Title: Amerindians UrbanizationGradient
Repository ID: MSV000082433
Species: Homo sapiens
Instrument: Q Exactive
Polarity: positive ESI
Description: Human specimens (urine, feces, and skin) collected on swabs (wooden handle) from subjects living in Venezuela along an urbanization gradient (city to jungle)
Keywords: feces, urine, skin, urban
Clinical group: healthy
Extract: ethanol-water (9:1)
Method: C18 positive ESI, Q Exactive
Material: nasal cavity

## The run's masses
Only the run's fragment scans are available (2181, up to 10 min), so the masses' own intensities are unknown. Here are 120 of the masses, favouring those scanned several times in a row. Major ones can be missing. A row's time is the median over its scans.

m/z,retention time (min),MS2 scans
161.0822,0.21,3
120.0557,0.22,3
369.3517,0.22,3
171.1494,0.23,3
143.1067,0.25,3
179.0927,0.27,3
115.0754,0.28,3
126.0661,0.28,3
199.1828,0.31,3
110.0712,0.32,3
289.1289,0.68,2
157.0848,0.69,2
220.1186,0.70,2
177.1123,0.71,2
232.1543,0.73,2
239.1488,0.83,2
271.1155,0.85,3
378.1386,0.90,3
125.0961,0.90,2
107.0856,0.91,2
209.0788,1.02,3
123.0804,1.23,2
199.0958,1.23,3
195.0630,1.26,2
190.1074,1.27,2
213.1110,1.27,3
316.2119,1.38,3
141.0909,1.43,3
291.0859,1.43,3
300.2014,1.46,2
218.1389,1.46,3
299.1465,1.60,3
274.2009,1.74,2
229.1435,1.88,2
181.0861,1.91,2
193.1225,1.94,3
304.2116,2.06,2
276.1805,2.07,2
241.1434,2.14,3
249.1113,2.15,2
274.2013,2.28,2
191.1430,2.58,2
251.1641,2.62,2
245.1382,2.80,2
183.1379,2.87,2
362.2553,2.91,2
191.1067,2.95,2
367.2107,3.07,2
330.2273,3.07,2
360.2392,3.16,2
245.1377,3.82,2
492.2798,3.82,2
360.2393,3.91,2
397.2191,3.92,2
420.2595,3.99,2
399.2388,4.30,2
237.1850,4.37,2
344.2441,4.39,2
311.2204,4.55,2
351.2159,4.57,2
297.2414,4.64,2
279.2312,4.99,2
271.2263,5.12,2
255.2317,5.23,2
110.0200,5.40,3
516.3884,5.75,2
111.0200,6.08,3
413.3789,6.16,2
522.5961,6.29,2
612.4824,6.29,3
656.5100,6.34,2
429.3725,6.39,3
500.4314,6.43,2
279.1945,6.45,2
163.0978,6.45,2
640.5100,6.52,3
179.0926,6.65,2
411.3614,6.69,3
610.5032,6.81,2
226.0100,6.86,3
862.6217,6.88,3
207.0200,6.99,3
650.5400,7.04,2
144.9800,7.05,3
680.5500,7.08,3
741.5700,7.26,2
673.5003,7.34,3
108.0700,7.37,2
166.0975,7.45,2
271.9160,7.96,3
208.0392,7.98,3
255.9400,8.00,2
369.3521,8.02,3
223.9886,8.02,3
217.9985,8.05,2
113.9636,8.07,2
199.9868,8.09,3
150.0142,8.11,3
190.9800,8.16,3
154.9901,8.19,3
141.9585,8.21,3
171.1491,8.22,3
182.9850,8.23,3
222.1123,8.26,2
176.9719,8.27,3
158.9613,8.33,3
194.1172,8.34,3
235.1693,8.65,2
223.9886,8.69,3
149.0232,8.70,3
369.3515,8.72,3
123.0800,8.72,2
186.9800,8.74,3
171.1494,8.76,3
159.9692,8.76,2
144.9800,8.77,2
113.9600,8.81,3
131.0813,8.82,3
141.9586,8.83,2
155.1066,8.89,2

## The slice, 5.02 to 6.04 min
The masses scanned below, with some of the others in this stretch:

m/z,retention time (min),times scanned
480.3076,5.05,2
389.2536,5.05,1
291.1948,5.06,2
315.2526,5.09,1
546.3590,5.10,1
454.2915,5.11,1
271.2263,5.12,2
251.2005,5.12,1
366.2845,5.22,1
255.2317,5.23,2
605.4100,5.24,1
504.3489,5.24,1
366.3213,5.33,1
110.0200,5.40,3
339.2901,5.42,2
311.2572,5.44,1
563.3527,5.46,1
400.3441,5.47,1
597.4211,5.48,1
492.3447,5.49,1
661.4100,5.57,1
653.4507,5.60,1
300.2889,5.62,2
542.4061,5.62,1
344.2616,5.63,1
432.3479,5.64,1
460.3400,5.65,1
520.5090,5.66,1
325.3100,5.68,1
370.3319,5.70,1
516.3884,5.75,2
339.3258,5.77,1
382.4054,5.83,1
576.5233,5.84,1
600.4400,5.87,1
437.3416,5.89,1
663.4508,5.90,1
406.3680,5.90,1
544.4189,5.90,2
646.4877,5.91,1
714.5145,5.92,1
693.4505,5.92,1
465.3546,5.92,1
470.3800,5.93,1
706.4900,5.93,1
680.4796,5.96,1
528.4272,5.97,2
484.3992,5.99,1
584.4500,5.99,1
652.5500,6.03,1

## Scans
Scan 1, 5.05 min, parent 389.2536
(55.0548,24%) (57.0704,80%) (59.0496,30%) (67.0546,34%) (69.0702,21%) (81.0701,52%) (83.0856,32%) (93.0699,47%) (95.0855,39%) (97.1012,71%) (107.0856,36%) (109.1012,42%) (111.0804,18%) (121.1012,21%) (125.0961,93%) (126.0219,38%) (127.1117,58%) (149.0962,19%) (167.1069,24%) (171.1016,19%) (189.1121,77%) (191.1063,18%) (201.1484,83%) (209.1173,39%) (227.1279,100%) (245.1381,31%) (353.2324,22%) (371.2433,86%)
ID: Tentative composition C20H37O7+.
Assigned peaks: 55.0548 C4H7+; 57.0704 C4H9+; 59.0496 C3H7O+; 67.0546 C5H7+; 69.0702 C5H9+; 81.0701 C6H9+; 83.0856 C6H11+; 93.0699 C7H9+; 95.0855 C7H11+; 97.1012 C7H13+; 107.0856 C8H11+; 109.1012 C8H13+; 111.0804 C7H11O+; 127.1117 C8H15O+; 149.0962 C10H13O+; 167.1069 C10H15O2+; 171.1016 C9H15O3+; 189.1121 C9H17O4+; 191.1063 C12H15O2+; 201.1484 C11H21O3+; 209.1173 C12H17O3+; 227.1279 C12H19O4+; 245.1381 C12H21O5+; 353.2324 C20H33O5+ (2 H2O lost); 371.2433 C20H35O6+ (H2O lost)

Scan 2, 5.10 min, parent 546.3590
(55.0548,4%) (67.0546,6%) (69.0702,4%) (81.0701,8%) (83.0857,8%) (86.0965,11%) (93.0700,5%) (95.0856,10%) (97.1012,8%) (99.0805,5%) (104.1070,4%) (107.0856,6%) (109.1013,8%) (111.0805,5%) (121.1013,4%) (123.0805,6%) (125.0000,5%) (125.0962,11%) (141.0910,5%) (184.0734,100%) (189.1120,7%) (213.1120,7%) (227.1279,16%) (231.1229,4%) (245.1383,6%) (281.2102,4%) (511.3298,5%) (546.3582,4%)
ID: A weak lead: LPC 20:3, C28H52NO7P, [M+H]+. A better scan would help confirm this.
Assigned peaks: 55.0548 C4H7+; 67.0546 C5H7+; 69.0702 C5H9+; 81.0701 C6H9+; 83.0857 C6H11+; 86.0965 C5H12N+; 93.0700 C7H9+; 95.0856 C7H11+; 97.1012 C7H13+; 99.0805 C6H11O+; 104.1070 C5H14NO+; 107.0856 C8H11+; 109.1013 C8H13+; 111.0805 C7H11O+; 125.0000 C2H6O4P+; 141.0910 C8H13O2+; 184.0734 C5H15NO4P+; 189.1120 C9H17O4+; 213.1120 C11H17O4+; 227.1279 C12H19O4+; 281.2102 C17H29O3+; 546.3582 precursor

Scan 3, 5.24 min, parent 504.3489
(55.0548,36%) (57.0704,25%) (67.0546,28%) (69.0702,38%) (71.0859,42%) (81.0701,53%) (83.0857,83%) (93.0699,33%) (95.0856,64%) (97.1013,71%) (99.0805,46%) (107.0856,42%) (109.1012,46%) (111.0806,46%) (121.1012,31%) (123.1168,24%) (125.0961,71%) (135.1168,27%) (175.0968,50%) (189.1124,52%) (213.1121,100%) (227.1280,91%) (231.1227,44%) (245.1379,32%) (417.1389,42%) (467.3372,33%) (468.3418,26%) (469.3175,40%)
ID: Tentative composition C26H50NO8+. A better scan would help confirm this.
Assigned peaks: 55.0548 C4H7+; 57.0704 C4H9+; 67.0546 C5H7+; 69.0702 C5H9+; 71.0859 C5H11+; 81.0701 C6H9+; 83.0857 C6H11+; 93.0699 C7H9+; 95.0856 C7H11+; 97.1013 C7H13+; 99.0805 C6H11O+; 107.0856 C8H11+; 109.1012 C8H13+; 111.0806 C7H11O+; 123.1168 C9H15+; 135.1168 C10H15+; 175.0968 C8H15O4+; 189.1124 C9H17O4+; 213.1121 C11H17O4+; 227.1280 C12H19O4+; 231.1227 C11H19O5+; 245.1379 C12H21O5+; 469.3175 C26H45O7+ (H2O + NH3 lost)

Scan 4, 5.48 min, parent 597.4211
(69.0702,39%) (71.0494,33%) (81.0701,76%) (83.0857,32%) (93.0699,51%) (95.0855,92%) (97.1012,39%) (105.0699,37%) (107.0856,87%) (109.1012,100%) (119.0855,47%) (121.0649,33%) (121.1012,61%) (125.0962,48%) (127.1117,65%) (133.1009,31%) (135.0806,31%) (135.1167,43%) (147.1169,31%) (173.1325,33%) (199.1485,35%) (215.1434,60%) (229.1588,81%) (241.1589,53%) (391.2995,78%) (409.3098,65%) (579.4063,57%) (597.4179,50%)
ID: Fragments with one fitting formula: 173.1325 C13H17+, 147.1169 C11H15+, 135.1167 C10H15+, 119.0855 C9H11+, 109.1012 C8H13+, 107.0856 C8H11+, 105.0699 C8H9+, 97.1012 C7H13+, 95.0855 C7H11+, 93.0699 C7H9+, 83.0857 C6H11+, 81.0701 C6H9+, 69.0702 C5H9+. Tentative formulas, best first: C31H57N4O7+, score 0.10. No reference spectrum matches.

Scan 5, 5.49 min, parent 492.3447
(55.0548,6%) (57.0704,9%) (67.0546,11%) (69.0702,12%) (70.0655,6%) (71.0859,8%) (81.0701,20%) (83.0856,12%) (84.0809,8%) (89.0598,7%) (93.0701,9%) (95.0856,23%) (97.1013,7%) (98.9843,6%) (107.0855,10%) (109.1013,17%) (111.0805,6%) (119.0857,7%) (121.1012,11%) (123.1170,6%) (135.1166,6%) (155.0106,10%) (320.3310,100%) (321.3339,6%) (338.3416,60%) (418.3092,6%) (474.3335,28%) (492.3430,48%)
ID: Likely the lipid LPE O-20:2 (C25H50NO6P, [M+H]+).
Assigned peaks: 55.0548 C4H7+; 57.0704 C4H9+; 67.0546 C5H7+; 69.0702 C5H9+; 70.0655 C4H8N+; 71.0859 C5H11+; 81.0701 C6H9+; 83.0856 C6H11+; 84.0809 C5H10N+; 93.0701 C7H9+; 95.0856 C7H11+; 97.1013 C7H13+; 98.9843 H4O4P+; 107.0855 C8H11+; 109.1013 C8H13+; 111.0805 C7H11O+; 119.0857 C9H11+; 123.1170 C9H15+; 135.1166 C10H15+; 155.0106 C3H8O5P+; 320.3310 C22H42N+; 338.3416 C22H44NO+; 418.3092 C22H45NO4P+ (C3H6O2 lost); 474.3335 C25H49NO5P+ (H2O lost); 492.3430 precursor

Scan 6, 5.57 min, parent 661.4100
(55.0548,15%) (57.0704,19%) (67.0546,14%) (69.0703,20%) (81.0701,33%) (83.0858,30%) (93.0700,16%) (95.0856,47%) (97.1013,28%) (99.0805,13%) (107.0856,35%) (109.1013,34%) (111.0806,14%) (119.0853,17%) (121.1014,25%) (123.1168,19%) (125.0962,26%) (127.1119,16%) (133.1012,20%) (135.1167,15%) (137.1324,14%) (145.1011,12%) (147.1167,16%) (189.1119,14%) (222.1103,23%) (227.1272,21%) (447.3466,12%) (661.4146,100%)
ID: Ion C33H58N4NaO8+, likely [M+Na]+ of C33H58N4O8; structure open. Class: Peptidomimetics. Another ion of the same compound would help confirm this.
Assigned peaks: 55.0548 C4H7+; 57.0704 C4H9+; 67.0546 C5H7+; 69.0703 C5H9+; 81.0701 C6H9+; 83.0858 C6H11+; 93.0700 C7H9+; 95.0856 C7H11+; 97.1013 C7H13+; 99.0805 C6H11O+; 107.0856 C8H11+; 109.1013 C8H13+; 111.0806 C7H11O+; 119.0853 C9H11+; 123.1168 C9H15+; 127.1119 C8H15O+; 135.1167 C10H15+; 137.1324 C10H17+; 145.1011 C11H13+; 147.1167 C11H15+; 222.1103 C10H17NNaO3+; 661.4146 precursor

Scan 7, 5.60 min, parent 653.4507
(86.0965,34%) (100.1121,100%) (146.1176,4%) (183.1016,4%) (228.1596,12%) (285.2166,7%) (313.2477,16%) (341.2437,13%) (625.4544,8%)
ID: [M+H]+ of C34H60N4O8; a weak lead is Sporidesmolide II, CCC(C)C1N=C(O)C(C(C)C)OC(=O)C(CC(C)C)N(C)C(=O)C(C(C)C)N=C(O)C(C(C)C)OC(=O)C(CC(C)C)N=C1O or something close to it. Class: Peptidomimetics.
Assigned peaks: 86.0965 C5H12N+; 100.1121 C6H14N+; 146.1176 C7H16NO2+; 183.1016 C10H15O3+; 228.1596 C12H22NO3+; 285.2166 C15H29N2O3+; 313.2477 C17H33N2O3+; 341.2437 C18H33N2O4+; 625.4544 C33H61N4O7+ (CO lost)

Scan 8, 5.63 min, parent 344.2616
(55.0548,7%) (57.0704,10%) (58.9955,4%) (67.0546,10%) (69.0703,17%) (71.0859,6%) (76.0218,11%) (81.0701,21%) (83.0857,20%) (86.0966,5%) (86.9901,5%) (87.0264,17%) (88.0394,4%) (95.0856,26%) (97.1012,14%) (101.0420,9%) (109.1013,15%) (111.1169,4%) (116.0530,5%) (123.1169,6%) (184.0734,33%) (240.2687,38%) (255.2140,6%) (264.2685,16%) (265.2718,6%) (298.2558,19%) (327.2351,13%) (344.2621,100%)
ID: Neutral losses: NH3 to 327.2351, CH2O2 to 298.2558. Fragments with one fitting formula: 123.1169 C9H15+, 111.1169 C8H15+, 109.1013 C8H13+, 97.1012 C7H13+, 95.0856 C7H11+, 88.0394 C3H6NO2+, 86.0966 C5H12N+, 83.0857 C6H11+, 81.0701 C6H9+, 71.0859 C5H11+, 69.0703 C5H9+, 67.0546 C5H7+, 57.0704 C4H9+, 55.0548 C4H7+. No confident formula. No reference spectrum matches.

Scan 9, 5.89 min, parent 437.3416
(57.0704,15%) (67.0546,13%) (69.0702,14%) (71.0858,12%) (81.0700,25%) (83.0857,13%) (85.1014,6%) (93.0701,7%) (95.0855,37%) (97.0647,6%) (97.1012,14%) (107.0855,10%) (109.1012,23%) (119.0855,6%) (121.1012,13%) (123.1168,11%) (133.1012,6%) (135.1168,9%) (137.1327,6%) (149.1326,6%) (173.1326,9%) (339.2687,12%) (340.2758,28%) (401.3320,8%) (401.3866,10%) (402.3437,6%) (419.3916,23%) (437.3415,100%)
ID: Ion formula C30H45O2+; adduct and structure open.
Assigned peaks: 57.0704 C4H9+; 67.0546 C5H7+; 69.0702 C5H9+; 71.0858 C5H11+; 81.0700 C6H9+; 83.0857 C6H11+; 85.1014 C6H13+; 93.0701 C7H9+; 95.0855 C7H11+; 97.0647 C6H9O+; 97.1012 C7H13+; 107.0855 C8H11+; 109.1012 C8H13+; 119.0855 C9H11+; 123.1168 C9H15+; 135.1168 C10H15+; 137.1327 C10H17+; 149.1326 C11H17+; 173.1326 C13H17+; 339.2687 C24H35O+ (C6H10O lost); 340.2758 C24H36O+•; 437.3415 precursor

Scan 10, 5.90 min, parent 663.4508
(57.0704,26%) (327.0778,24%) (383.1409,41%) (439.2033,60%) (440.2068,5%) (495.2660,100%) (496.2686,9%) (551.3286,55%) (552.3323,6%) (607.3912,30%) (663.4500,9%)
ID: Level 3: C42H63O4P | [M+H]+ | Tris(2,4-di-tert-butylphenyl)phosphate or isomer | CC(C)(C)c1ccc(OP(=O)(Oc2ccc(C(C)(C)C)cc2C(C)(C)C)Oc2ccc(C(C)(C)C)cc2C(C)(C)C)c(C(C)(C)C)c1. (Organic acids and derivatives / Organic phosphoric acids and derivatives).
Assigned peaks: 327.0778 C18H16O4P+; 383.1409 C22H24O4P+; 439.2033 C26H32O4P+; 495.2660 C30H40O4P+; 551.3286 C34H48O4P+; 607.3912 C38H56O4P+ (C4H8 lost); 663.4500 precursor

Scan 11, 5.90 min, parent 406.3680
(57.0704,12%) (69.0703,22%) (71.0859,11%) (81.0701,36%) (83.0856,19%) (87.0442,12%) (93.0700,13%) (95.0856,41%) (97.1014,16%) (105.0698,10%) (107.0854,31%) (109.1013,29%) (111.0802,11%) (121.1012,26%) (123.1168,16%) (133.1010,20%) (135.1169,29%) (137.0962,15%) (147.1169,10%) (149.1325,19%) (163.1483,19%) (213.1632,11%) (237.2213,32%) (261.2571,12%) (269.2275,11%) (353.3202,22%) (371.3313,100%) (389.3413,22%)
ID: Ion C26H48NO2+, likely [M+NH4]+ of C26H44O2; structure open.
Assigned peaks: 57.0704 C4H9+; 69.0703 C5H9+; 71.0859 C5H11+; 81.0701 C6H9+; 83.0856 C6H11+; 87.0442 C4H7O2+; 93.0700 C7H9+; 95.0856 C7H11+; 97.1014 C7H13+; 105.0698 C8H9+; 107.0854 C8H11+; 109.1013 C8H13+; 111.0802 C7H11O+; 123.1168 C9H15+; 135.1169 C10H15+; 137.0962 C9H13O+; 147.1169 C11H15+; 149.1325 C11H17+; 163.1483 C12H19+; 213.1632 C16H21+; 237.2213 C16H29O+; 261.2571 C19H33+; 353.3202 C26H41+ (2 H2O + NH3 lost); 371.3313 C26H43O+ (H2O + NH3 lost); 389.3413 C26H45O2+ (NH3 lost)

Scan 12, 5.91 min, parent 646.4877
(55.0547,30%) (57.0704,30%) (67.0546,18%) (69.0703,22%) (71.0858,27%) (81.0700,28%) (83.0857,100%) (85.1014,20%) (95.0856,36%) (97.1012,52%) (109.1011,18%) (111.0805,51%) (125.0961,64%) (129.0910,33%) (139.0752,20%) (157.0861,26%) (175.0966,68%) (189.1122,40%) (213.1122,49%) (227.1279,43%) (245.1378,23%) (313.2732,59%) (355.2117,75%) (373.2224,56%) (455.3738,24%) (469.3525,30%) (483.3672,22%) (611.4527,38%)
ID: Tentative composition C35H68NO9+.
Assigned peaks: 55.0547 C4H7+; 57.0704 C4H9+; 67.0546 C5H7+; 69.0703 C5H9+; 71.0858 C5H11+; 81.0700 C6H9+; 83.0857 C6H11+; 85.1014 C6H13+; 95.0856 C7H11+; 97.1012 C7H13+; 109.1011 C8H13+; 111.0805 C7H11O+; 129.0910 C7H13O2+; 139.0752 C8H11O2+; 157.0861 C8H13O3+; 175.0966 C8H15O4+; 189.1122 C9H17O4+; 213.1122 C11H17O4+; 227.1279 C12H19O4+; 245.1378 C12H21O5+; 313.2732 C19H37O3+; 355.2117 C19H31O6+; 373.2224 C19H33O7+; 455.3738 C27H51O5+; 469.3525 C27H49O6+; 483.3672 C28H51O6+; 611.4527 C35H63O8+ (H2O + NH3 lost)

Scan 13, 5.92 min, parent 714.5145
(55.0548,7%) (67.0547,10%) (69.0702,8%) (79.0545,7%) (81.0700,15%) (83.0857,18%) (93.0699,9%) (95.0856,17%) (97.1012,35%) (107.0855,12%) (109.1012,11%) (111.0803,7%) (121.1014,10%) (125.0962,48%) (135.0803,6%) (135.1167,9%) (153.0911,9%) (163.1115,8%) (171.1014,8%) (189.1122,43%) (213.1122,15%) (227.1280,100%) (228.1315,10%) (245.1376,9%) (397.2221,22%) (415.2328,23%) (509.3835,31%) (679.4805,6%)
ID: Tentative composition C39H72NO10+.
Assigned peaks: 55.0548 C4H7+; 67.0547 C5H7+; 69.0702 C5H9+; 79.0545 C6H7+; 81.0700 C6H9+; 83.0857 C6H11+; 93.0699 C7H9+; 95.0856 C7H11+; 97.1012 C7H13+; 107.0855 C8H11+; 109.1012 C8H13+; 111.0803 C7H11O+; 135.1167 C10H15+; 153.0911 C9H13O2+; 163.1115 C11H15O+; 171.1014 C9H15O3+; 189.1122 C9H17O4+; 213.1122 C11H17O4+; 227.1280 C12H19O4+; 245.1376 C12H21O5+; 397.2221 C21H33O7+; 415.2328 C21H35O8+; 509.3835 C30H53O6+; 679.4805 C39H67O9+ (H2O + NH3 lost)

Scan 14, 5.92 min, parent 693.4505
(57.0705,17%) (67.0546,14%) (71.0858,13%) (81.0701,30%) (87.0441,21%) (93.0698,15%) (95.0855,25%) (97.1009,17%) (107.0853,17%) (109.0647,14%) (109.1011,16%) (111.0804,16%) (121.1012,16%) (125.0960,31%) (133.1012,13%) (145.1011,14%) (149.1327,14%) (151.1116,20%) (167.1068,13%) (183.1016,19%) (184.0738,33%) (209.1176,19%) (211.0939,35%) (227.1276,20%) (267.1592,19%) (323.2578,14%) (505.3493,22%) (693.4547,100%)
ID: Fragments with one fitting formula: 149.1327 C11H17+, 145.1011 C11H13+, 109.1011 C8H13+, 107.0853 C8H11+, 97.1009 C7H13+, 95.0855 C7H11+, 93.0698 C7H9+, 87.0441 C4H7O2+, 81.0701 C6H9+, 71.0858 C5H11+, 67.0546 C5H7+, 57.0705 C4H9+. No confident formula. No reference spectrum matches.

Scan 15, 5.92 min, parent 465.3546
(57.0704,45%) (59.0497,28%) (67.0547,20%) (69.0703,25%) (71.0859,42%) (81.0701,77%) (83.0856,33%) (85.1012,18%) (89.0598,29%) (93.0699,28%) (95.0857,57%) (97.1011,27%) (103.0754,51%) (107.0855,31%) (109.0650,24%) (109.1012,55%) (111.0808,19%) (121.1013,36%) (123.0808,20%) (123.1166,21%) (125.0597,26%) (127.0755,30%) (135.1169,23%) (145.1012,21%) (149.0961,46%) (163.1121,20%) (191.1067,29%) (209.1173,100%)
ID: Tentative composition C28H49O5+. Possibly formed in the source.
Assigned peaks: 57.0704 C4H9+; 59.0497 C3H7O+; 67.0547 C5H7+; 69.0703 C5H9+; 71.0859 C5H11+; 81.0701 C6H9+; 83.0856 C6H11+; 85.1012 C6H13+; 93.0699 C7H9+; 95.0857 C7H11+; 97.1011 C7H13+; 103.0754 C5H11O2+; 107.0855 C8H11+; 109.0650 C7H9O+; 109.1012 C8H13+; 111.0808 C7H11O+; 123.1166 C9H15+; 125.0597 C7H9O2+; 127.0755 C7H11O2+; 135.1169 C10H15+; 145.1012 C11H13+; 149.0961 C10H13O+; 163.1121 C11H15O+; 191.1067 C12H15O2+; 209.1173 C12H17O3+

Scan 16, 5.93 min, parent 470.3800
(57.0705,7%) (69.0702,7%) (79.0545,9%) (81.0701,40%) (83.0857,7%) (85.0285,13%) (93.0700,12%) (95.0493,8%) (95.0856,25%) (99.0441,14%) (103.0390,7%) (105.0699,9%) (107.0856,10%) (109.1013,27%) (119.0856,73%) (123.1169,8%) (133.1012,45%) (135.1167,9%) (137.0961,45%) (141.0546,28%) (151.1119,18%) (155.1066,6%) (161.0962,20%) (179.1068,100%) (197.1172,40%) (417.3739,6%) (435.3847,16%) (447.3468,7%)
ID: Fragments with one fitting formula: 135.1167 C10H15+, 123.1169 C9H15+, 119.0856 C9H11+, 109.1013 C8H13+, 107.0856 C8H11+, 105.0699 C8H9+, 103.0390 C4H7O3+, 95.0856 C7H11+, 93.0700 C7H9+, 85.0285 C4H5O2+, 83.0857 C6H11+, 81.0701 C6H9+, 79.0545 C6H7+, 69.0702 C5H9+, 57.0705 C4H9+. No confident formula. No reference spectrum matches.

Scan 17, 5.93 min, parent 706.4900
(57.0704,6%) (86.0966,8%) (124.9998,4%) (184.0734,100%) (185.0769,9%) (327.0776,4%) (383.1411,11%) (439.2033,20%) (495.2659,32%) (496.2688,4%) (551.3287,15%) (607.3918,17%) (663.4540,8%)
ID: Fragments with one fitting formula: 86.0966 C5H12N+, 57.0704 C4H9+. No confident formula. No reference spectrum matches.

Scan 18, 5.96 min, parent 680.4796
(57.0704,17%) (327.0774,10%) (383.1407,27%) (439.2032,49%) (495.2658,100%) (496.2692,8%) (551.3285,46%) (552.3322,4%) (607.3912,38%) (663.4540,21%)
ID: Elutes with scan 10, and together they fit one molecule, C42H63O4P, as [M+H]+ there and [M+NH4]+ here. Likely Tris(2,4-di-tert-butylphenyl)phosphate, CC(C)(C)c1ccc(OP(=O)(Oc2ccc(C(C)(C)C)cc2C(C)(C)C)Oc2ccc(C(C)(C)C)cc2C(C)(C)C)c(C(C)(C)C)c1 (C42H63O4P, [M+NH4]+). Class: Organic phosphoric acids and derivatives.
Possible structures for C42H63O4P [M+NH4]+ (probability): Tris(2,4-di-tert-butylphenyl)phosphate, CC(C)(C)c1ccc(OP(=O)(Oc2ccc(C(C)(C)C)cc2C(C)(C)C)Oc2ccc(C(C)(C)C)cc2C(C)(C)C)c(C(C)(C)C)c1 86%; not listed 14%
Assigned peaks: 57.0704 C4H9+; 327.0774 C18H16O4P+; 383.1407 C22H24O4P+; 439.2032 C26H32O4P+; 495.2658 C30H40O4P+; 551.3285 C34H48O4P+; 607.3912 C38H56O4P+ (C4H11N lost); 663.4540 C42H64O4P+ (NH3 lost)

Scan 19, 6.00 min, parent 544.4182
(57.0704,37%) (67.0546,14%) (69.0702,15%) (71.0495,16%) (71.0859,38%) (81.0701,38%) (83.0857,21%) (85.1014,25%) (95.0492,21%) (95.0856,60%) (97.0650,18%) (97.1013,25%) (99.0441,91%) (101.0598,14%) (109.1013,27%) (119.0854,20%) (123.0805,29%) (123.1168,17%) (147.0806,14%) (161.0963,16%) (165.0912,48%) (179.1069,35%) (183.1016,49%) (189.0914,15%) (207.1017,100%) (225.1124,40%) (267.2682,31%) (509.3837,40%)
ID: Ion C30H58NO7+, likely [M+NH4]+ of C30H54O7; structure open.
Assigned peaks: 57.0704 C4H9+; 67.0546 C5H7+; 69.0702 C5H9+; 71.0495 C4H7O+; 71.0859 C5H11+; 81.0701 C6H9+; 83.0857 C6H11+; 85.1014 C6H13+; 95.0492 C6H7O+; 95.0856 C7H11+; 97.0650 C6H9O+; 97.1013 C7H13+; 99.0441 C5H7O2+; 101.0598 C5H9O2+; 109.1013 C8H13+; 119.0854 C9H11+; 123.1168 C9H15+; 147.0806 C10H11O+; 161.0963 C11H13O+; 165.0912 C10H13O2+; 179.1069 C11H15O2+; 183.1016 C10H15O3+; 189.0914 C12H13O2+; 207.1017 C12H15O3+; 225.1124 C12H17O4+; 267.2682 C18H35O+; 509.3837 C30H53O6+ (H2O + NH3 lost)

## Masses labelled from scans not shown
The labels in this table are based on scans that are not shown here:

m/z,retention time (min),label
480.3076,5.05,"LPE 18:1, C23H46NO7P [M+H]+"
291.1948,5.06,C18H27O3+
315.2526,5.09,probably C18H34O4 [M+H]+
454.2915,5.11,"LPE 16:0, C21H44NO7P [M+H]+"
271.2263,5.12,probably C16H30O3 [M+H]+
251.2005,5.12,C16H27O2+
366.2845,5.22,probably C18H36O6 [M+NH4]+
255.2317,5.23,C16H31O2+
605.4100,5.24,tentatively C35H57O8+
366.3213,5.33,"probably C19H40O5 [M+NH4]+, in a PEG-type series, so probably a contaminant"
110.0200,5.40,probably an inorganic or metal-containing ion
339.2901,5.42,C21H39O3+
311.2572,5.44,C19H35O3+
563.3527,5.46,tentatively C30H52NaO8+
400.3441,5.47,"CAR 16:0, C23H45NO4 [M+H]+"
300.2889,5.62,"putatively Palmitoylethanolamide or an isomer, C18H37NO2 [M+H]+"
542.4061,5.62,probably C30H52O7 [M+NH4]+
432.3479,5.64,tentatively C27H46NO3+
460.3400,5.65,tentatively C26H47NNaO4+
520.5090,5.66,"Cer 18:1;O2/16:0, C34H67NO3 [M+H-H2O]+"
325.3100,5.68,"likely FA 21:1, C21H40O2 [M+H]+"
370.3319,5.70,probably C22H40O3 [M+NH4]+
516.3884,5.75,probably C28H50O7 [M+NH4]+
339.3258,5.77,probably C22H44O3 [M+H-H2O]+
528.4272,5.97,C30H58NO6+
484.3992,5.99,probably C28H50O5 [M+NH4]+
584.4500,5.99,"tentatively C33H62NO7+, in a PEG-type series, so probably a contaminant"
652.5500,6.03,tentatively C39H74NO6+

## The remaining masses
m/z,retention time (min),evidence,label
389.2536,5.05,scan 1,tentatively C20H37O7+
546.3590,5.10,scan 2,"tentatively LPC 20:3, C28H52NO7P [M+H]+"
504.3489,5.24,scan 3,tentatively C26H50NO8+
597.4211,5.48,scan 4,unassigned
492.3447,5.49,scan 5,"likely LPE O-20:2, C25H50NO6P [M+H]+"
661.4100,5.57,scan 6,probably C33H58N4O8 [M+Na]+
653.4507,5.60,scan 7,"tentatively Sporidesmolide II or an isomer, C34H60N4O8 [M+H]+"
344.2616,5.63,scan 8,unassigned
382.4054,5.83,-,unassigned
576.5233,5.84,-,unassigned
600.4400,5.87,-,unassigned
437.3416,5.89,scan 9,C30H45O2+
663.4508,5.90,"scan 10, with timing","probably [M+H]+ of the molecule that gives 680.4796 (likely Tris(2,4-di-tert-butylphenyl)phosphate), usually a lab contaminant"
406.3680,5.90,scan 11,probably C26H44O2 [M+NH4]+
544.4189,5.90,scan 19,probably C30H54O7 [M+NH4]+
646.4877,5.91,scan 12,tentatively C35H68NO9+
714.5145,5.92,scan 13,tentatively C39H72NO10+
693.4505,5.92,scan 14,unassigned
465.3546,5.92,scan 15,tentatively C28H49O5+
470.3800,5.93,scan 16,unassigned
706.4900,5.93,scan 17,unassigned
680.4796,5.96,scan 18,"likely Tris(2,4-di-tert-butylphenyl)phosphate, C42H63O4P [M+NH4]+, usually a lab contaminant"

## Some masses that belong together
- At 5.96 min, 2 masses probably come from one molecule, likely Tris(2,4-di-tert-butylphenyl)phosphate (C42H63O4P), usually a lab contaminant: 680.4796 [M+NH4]+ and 663.4508 [M+H]+.